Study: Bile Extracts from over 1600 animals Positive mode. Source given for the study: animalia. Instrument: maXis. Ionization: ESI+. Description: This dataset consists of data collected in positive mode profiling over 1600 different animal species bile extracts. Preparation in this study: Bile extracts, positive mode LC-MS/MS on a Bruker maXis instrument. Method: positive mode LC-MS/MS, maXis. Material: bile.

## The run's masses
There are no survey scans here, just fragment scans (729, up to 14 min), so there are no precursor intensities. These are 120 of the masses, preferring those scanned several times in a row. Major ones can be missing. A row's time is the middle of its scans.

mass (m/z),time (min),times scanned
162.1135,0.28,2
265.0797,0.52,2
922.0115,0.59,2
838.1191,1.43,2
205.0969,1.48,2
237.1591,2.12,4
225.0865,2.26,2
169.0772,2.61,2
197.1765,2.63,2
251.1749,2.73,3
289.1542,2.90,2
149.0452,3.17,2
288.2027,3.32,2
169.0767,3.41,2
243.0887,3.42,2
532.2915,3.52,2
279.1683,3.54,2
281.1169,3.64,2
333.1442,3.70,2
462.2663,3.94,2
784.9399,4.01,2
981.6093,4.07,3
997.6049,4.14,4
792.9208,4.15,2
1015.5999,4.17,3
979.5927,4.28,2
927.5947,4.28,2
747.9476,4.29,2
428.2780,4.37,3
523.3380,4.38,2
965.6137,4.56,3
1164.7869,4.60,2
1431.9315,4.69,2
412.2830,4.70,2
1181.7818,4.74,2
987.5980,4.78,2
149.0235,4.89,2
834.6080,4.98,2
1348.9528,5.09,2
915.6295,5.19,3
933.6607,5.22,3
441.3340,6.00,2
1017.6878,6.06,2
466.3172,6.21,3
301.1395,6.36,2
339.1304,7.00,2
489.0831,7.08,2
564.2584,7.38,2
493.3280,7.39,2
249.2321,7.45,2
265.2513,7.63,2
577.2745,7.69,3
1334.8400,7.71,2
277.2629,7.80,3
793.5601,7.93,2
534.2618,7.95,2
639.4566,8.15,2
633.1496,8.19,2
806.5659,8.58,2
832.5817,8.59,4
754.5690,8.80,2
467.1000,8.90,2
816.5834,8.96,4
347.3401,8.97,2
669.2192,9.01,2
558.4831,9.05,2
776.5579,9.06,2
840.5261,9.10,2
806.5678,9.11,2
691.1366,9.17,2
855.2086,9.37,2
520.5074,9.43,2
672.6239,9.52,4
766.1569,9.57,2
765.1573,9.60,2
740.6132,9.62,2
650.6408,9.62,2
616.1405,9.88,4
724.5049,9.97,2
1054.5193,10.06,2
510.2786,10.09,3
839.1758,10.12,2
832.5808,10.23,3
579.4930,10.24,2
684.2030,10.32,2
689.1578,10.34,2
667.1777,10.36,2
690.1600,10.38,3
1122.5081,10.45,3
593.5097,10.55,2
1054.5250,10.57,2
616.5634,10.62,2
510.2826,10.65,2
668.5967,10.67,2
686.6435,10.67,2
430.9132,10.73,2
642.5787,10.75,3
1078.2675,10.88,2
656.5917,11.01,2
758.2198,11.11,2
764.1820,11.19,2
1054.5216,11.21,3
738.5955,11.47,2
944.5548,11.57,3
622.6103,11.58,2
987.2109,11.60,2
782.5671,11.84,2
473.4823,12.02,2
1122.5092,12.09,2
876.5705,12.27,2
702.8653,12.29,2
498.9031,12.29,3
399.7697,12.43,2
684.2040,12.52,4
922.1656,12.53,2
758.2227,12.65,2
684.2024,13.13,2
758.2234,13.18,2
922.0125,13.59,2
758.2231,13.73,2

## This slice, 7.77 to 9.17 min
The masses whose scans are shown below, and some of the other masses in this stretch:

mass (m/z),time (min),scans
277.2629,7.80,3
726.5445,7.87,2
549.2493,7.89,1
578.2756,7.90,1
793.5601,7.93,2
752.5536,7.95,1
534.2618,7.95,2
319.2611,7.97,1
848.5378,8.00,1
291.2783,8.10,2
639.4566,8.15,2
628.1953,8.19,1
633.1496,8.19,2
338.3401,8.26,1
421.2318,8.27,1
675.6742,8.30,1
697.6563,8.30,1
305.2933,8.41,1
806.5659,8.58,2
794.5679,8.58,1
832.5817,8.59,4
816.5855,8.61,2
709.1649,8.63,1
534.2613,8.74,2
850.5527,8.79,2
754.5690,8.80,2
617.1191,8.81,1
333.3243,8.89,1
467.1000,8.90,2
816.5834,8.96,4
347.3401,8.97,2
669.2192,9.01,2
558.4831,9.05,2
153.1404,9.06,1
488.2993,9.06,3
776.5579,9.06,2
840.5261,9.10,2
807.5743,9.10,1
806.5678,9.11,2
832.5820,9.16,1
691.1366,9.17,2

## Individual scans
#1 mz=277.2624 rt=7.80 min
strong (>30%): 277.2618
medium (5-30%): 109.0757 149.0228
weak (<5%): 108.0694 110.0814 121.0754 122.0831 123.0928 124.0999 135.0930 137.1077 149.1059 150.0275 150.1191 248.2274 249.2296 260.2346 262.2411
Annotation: Low-mass fragments fit 137.1077 C8H13N2+, 123.0928 C7H11N2+. Formula: undetermined. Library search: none.

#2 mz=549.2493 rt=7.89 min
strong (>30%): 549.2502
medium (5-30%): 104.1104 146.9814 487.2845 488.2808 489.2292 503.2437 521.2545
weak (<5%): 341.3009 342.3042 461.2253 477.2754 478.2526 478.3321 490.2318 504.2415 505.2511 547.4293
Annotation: Precursor loses CO to 521.2545, CH2O2 to 503.2437, C2H4O2 to 489.2292. Formula: undetermined. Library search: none.

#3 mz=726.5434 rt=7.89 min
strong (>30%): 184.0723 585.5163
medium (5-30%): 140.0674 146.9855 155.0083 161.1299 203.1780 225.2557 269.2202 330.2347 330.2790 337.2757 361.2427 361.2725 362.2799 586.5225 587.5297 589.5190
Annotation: Best ion formula, uncertain: C41H77NO7P+. Class: Glycerophospholipids.
Peak assignments:
146.9855 = C4H4O4P+
155.0083 = C3H8O5P+
184.0723 = C5H15NO4P+
203.1780 = C15H23+
225.2557 = C16H33+
330.2790 = C22H36NO+
361.2725 = C23H37O3+
589.5190 = C38H69O4+

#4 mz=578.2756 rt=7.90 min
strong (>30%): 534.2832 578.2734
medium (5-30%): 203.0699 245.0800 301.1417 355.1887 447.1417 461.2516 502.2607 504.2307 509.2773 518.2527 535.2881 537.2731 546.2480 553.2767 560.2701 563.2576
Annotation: Precursor loses CH4O to 546.2480, CO2 to 534.2832, C2H4O2 to 518.2527. Formula: undetermined. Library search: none.

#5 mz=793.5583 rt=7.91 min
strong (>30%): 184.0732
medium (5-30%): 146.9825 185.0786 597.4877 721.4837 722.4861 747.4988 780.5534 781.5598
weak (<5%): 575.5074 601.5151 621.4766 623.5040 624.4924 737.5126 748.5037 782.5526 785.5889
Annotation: Best ion formula, uncertain: C45H79NO8P+.

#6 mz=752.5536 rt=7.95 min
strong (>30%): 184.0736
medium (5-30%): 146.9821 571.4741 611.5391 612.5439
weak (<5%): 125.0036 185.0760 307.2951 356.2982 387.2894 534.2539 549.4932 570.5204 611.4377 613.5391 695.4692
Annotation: Composition C43H79NO7P+; not identified further.
Peak assignments:
146.9821 = C4H4O4P+
571.4741 = C37H63O4+
611.5391 = C41H71O3+

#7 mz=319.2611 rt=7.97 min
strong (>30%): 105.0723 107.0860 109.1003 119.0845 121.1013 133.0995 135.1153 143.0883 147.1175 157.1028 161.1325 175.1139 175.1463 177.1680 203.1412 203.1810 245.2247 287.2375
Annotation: Tentatively the lipid FA 20:4 methyl ester (C21H34O2, [M+H]+).
Peak assignments:
107.0860 = C8H11+
109.1003 = C8H13+
119.0845 = C9H11+
121.1013 = C9H13+
133.0995 = C10H13+
135.1153 = C10H15+
147.1175 = C11H15+
157.1028 = C12H13+
161.1325 = C12H17+
175.1463 = C13H19+
203.1412 = C14H19O+
203.1810 = C15H23+
245.2247 = C18H29+ (C3H6O2 lost)
287.2375 = C20H31O+ (CH4O lost)

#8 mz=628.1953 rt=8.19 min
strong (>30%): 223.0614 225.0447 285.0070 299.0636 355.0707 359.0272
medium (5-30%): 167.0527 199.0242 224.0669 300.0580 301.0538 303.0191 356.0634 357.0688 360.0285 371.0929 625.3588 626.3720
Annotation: Likely siloxane background ion.

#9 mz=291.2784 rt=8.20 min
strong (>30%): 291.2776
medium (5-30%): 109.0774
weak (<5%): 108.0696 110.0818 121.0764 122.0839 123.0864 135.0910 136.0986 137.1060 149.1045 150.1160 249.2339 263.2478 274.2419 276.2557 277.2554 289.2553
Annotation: Composition C19H35N2+; not identified further.
Peak assignments:
109.0774 = C6H9N2+
121.0764 = C7H9N2+
135.0910 = C8H11N2+
137.1060 = C8H13N2+
263.2478 = C17H31N2+ (C2H4 lost)
291.2776 = C19H35N2+ precursor

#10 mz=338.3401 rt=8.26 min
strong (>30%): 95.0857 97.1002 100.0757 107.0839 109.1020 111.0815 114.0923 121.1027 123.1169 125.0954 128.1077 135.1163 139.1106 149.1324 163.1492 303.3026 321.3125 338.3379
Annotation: Composition C22H44NO+; not identified further. Class: Fatty Acyls.
Peak assignments:
95.0857 = C7H11+
97.1002 = C7H13+
100.0757 = C5H10NO+
107.0839 = C8H11+
109.1020 = C8H13+
111.0815 = C7H11O+
114.0923 = C6H12NO+
121.1027 = C9H13+
123.1169 = C9H15+
125.0954 = C8H13O+
128.1077 = C7H14NO+
135.1163 = C10H15+
139.1106 = C9H15O+
149.1324 = C11H17+
163.1492 = C12H19+
303.3026 = C22H39+ (H2O + NH3 lost)
321.3125 = C22H41O+ (NH3 lost)
338.3379 = C22H44NO+ precursor

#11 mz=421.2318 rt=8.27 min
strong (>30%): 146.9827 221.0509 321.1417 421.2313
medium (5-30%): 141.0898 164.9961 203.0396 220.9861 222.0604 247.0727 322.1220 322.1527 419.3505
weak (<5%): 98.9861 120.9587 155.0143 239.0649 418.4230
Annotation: Likely formula C18H39O7P ([M+Na]+, ion C18H39NaO7P+). Class: Organic phosphoric acids and derivatives.
Peak assignments:
247.0727 = C8H17NaO5P+
321.1417 = C12H27NaO6P+
421.2313 = C18H39NaO7P+ precursor
Possible structures for C18H39O7P [M+Na]+ (probability):
Tri(butoxyethyl)phosphate, CCCCOCCOP(=O)(OCCOCCCC)OCCOCCCC (0.17)
other (0.83)

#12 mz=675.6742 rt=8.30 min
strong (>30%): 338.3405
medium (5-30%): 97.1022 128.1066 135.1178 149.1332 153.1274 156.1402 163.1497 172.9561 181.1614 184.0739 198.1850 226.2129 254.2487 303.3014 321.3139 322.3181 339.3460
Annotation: Composition C44H87N2O2+; not identified further.
Peak assignments:
97.1022 = C7H13+
128.1066 = C7H14NO+
135.1178 = C10H15+
149.1332 = C11H17+
153.1274 = C10H17O+
163.1497 = C12H19+
198.1850 = C12H24NO+
254.2487 = C16H32NO+
321.3139 = C22H41O+
338.3405 = C22H44NO+

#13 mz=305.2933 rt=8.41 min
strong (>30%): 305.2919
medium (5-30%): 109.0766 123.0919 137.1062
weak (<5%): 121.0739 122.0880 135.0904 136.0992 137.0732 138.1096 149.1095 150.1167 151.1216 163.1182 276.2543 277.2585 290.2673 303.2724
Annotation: Best ion formula, uncertain: C20H37N2+.
Peak assignments:
109.0766 = C6H9N2+
121.0739 = C7H9N2+
123.0919 = C7H11N2+
135.0904 = C8H11N2+
137.1062 = C8H13N2+
151.1216 = C9H15N2+
305.2919 = C20H37N2+ precursor
Possible structures for C20H36N2 [M+H]+ (probability):
2-ethenyl-5-(7-methyltetradecan-7-yl)-1H-imidazole, C=Cc1ncc(C(C)(CCCCCC)CCCCCCC)[nH]1 (0.07)
77PPD, CC(C)CCC(C)Nc1ccc(NC(C)CCC(C)C)cc1 (0.04)
other (0.89)

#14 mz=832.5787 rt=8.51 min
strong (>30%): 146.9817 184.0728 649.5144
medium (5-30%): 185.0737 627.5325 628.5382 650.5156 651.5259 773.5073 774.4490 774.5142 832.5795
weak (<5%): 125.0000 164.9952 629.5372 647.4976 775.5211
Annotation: Best ion formula, uncertain: C46H84NNaO8P+. Class: Glycerophospholipids.
Peak assignments:
146.9817 = C2H5NaO4P+
773.5073 = C43H75NaO8P+ (C3H9N lost)
832.5795 = C46H84NNaO8P+ precursor

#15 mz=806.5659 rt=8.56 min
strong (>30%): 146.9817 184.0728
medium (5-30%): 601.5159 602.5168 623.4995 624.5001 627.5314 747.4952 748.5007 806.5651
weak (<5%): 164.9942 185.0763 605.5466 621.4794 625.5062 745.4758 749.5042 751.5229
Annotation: Likely formula C46H80NO8P ([M+H]+, ion C46H81NO8P+). Class: Glycerophospholipids.
Peak assignments:
184.0728 = C5H15NO4P+
602.5168 = C38H68NO4+
747.4952 = C43H72O8P+ (C3H9N lost)
806.5651 = C46H81NO8P+ precursor

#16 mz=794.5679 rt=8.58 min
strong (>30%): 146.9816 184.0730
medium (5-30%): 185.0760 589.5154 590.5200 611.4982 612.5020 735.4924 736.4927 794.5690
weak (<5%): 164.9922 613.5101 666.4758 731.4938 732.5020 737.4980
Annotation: Likely formula C45H80NO8P ([M+H]+, ion C45H81NO8P+). Class: Glycerophospholipids. A better scan would help confirm this.
Peak assignments:
184.0730 = C5H15NO4P+
735.4924 = C42H72O8P+ (C3H9N lost)
794.5690 = C45H81NO8P+ precursor

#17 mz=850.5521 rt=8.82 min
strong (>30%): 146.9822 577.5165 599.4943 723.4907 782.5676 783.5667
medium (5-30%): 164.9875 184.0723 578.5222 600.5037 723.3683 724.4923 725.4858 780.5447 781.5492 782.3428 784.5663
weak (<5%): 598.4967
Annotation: Best ion formula, uncertain: C45H82NNaO10P+. This ion alone may not settle the call.

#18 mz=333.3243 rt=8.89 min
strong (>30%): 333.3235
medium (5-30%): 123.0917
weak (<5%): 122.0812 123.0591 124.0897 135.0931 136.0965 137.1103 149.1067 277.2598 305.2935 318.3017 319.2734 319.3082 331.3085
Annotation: Composition C22H41N2+; not identified further.
Peak assignments:
123.0917 = C7H11N2+
135.0931 = C8H11N2+
149.1067 = C9H13N2+
319.3082 = C21H39N2+ (CH2 lost)
333.3235 = C22H41N2+ precursor

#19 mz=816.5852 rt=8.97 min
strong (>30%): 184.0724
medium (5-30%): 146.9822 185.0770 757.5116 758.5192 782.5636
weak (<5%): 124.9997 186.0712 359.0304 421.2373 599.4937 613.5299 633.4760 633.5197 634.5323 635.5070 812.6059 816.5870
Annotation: Best ion formula, uncertain: C46H84NNaO7P+.
Peak assignments:
757.5116 = C43H75NaO7P+ (C3H9N lost)
816.5870 = C46H84NNaO7P+ precursor

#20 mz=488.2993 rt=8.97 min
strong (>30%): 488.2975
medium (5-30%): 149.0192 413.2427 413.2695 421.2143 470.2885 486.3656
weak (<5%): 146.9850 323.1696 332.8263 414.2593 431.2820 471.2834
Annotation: Best ion formula, uncertain: C26H43NNaO6+. Class: Steroids and steroid derivatives.
Peak assignments:
149.0192 = C6H6NaO3+
431.2820 = C26H39O5+
470.2885 = C26H41NNaO5+ (H2O lost)
488.2975 = C26H43NNaO6+ precursor

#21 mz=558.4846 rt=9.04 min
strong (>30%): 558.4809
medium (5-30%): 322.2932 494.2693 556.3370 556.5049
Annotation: Best ion formula, uncertain: C36H64NO3+. A better scan would help confirm this.

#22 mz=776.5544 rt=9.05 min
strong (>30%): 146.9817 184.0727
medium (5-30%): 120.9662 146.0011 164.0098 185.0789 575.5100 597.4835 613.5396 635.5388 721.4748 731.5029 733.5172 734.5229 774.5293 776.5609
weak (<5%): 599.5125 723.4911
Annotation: Best ion formula, uncertain: C45H79NO7P+.
Peak assignments:
146.0011 = C4H5NO3P+
164.0098 = C4H7NO4P+
184.0727 = C5H15NO4P+
635.5388 = C43H71O3+
731.5029 = C43H72O7P+ (C2H7N lost)
733.5172 = C43H74O7P+ (C2H5N lost)
776.5609 = C45H79NO7P+ precursor

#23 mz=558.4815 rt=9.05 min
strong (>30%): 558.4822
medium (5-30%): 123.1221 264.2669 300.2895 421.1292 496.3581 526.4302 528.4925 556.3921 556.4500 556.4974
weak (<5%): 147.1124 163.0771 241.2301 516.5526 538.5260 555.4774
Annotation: Best ion formula, uncertain: C36H64NO3+. A better scan would help confirm this.

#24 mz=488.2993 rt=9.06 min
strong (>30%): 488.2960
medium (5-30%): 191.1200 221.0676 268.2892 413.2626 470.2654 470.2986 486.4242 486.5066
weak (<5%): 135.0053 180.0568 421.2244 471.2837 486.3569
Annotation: Composition C26H43NNaO6+; not identified further. A better scan would help confirm this.

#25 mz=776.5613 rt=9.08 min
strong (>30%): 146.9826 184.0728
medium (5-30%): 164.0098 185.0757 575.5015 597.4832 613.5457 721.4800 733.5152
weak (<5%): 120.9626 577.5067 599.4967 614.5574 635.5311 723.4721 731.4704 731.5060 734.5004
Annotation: Best ion formula, uncertain: C45H79NO7P+.
Peak assignments:
146.9826 = C4H4O4P+
164.0098 = C4H7NO4P+
184.0728 = C5H15NO4P+
575.5015 = C37H67O4+
731.5060 = C43H72O7P+ (C2H7N lost)
733.5152 = C43H74O7P+ (C2H5N lost)

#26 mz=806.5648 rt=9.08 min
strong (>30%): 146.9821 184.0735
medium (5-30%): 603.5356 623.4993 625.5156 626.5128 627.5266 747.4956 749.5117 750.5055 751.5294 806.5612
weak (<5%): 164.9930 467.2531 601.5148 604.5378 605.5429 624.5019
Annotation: Tentatively the lipid PC 38:6 (C46H80NO8P, [M+H]+).
Peak assignments:
146.9821 = C4H4O4P+
164.9930 = C4H6O5P+
467.2531 = C25H40O6P+
603.5356 = C39H71O4+
747.4956 = C43H72O8P+ (C3H9N lost)
749.5117 = C43H74O8P+ (C3H7N lost)
750.5055 = C42H73NO8P+ (C4H8 lost)
751.5294 = C43H76O8P+ (C3H5N lost)

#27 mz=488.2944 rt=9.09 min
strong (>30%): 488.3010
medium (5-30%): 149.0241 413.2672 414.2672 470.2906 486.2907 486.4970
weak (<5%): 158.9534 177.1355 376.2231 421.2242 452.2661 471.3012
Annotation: Composition C26H43NNaO6+; not identified further. A better scan would help confirm this.
Peak assignments:
149.0241 = C8H5O3+
414.2672 = C25H36NO4+
470.2906 = C26H41NNaO5+ (H2O lost)
488.3010 = C26H43NNaO6+ precursor

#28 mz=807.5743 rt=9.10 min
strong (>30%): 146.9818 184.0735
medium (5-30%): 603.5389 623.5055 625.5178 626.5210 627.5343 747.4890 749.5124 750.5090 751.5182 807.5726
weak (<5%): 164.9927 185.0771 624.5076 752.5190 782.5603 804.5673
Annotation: Tentatively the lipid PC 38:6 (C46H80NO8P, [M+H]+). The selected precursor is its M+1 isotope peak.

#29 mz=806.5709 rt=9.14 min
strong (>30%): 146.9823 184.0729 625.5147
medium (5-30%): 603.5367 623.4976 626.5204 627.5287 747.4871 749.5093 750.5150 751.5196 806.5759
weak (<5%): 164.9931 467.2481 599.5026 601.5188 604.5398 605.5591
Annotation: Tentatively the lipid PC 38:6 (C46H80NO8P, [M+H]+).
Peak assignments:
146.9823 = C4H4O4P+
184.0729 = C5H15NO4P+
599.5026 = C39H67O4+
601.5188 = C39H69O4+
603.5367 = C39H71O4+
747.4871 = C43H72O8P+ (C3H9N lost)
749.5093 = C43H74O8P+ (C3H7N lost)
751.5196 = C43H76O8P+ (C3H5N lost)
806.5759 = C46H81NO8P+ precursor

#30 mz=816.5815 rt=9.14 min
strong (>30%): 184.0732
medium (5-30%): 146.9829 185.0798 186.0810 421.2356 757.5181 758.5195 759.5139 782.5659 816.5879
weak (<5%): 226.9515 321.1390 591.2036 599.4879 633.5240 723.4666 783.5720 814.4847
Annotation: Best ion formula, uncertain: C46H84NNaO7P+. This ion alone may not settle the call.
Peak assignments:
757.5181 = C43H75NaO7P+ (C3H9N lost)
816.5879 = C46H84NNaO7P+ precursor

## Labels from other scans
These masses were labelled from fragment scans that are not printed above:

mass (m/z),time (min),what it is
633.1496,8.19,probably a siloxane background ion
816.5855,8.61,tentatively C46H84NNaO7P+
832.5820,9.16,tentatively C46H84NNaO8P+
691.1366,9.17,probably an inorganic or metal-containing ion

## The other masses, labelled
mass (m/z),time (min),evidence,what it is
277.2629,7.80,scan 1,not assigned
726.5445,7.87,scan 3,tentatively C41H77NO7P+
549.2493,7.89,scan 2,not assigned
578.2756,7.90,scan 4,not assigned
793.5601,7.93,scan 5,perhaps an isotope peak of C45H79NO8P+
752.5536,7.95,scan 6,C43H79NO7P+
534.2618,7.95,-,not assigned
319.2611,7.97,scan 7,"tentatively FA 20:4 methyl ester, C21H34O2 [M+H]+"
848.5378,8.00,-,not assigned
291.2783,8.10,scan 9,C19H35N2+
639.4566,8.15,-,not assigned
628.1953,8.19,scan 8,probably a siloxane background ion
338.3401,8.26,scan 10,C22H44NO+
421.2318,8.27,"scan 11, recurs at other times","probably C18H39O7P [M+Na]+ (perhaps background, or a peak's tail)"
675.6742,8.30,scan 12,C44H87N2O2+
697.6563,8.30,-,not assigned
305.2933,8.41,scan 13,tentatively C20H37N2+
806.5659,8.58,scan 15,probably C46H80NO8P [M+H]+
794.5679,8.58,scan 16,probably C45H80NO8P [M+H]+
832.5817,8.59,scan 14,tentatively C46H84NNaO8P+
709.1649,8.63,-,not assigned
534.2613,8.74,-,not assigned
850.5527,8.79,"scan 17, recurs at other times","tentatively C45H82NNaO10P+ (perhaps background, or a peak's tail)"
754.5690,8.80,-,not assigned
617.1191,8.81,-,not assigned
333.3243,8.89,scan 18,C22H41N2+
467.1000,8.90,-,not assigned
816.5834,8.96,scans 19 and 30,tentatively C46H84NNaO7P+
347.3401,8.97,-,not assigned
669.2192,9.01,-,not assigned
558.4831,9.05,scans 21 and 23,tentatively C36H64NO3+
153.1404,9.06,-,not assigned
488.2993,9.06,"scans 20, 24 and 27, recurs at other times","tentatively C26H43NNaO6+ (perhaps background, or a peak's tail)"
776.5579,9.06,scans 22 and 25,tentatively C45H79NO7P+
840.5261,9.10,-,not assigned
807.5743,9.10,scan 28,perhaps an isotope peak of C46H81NO8P+
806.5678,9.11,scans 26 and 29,"tentatively PC 38:6, C46H80NO8P [M+H]+"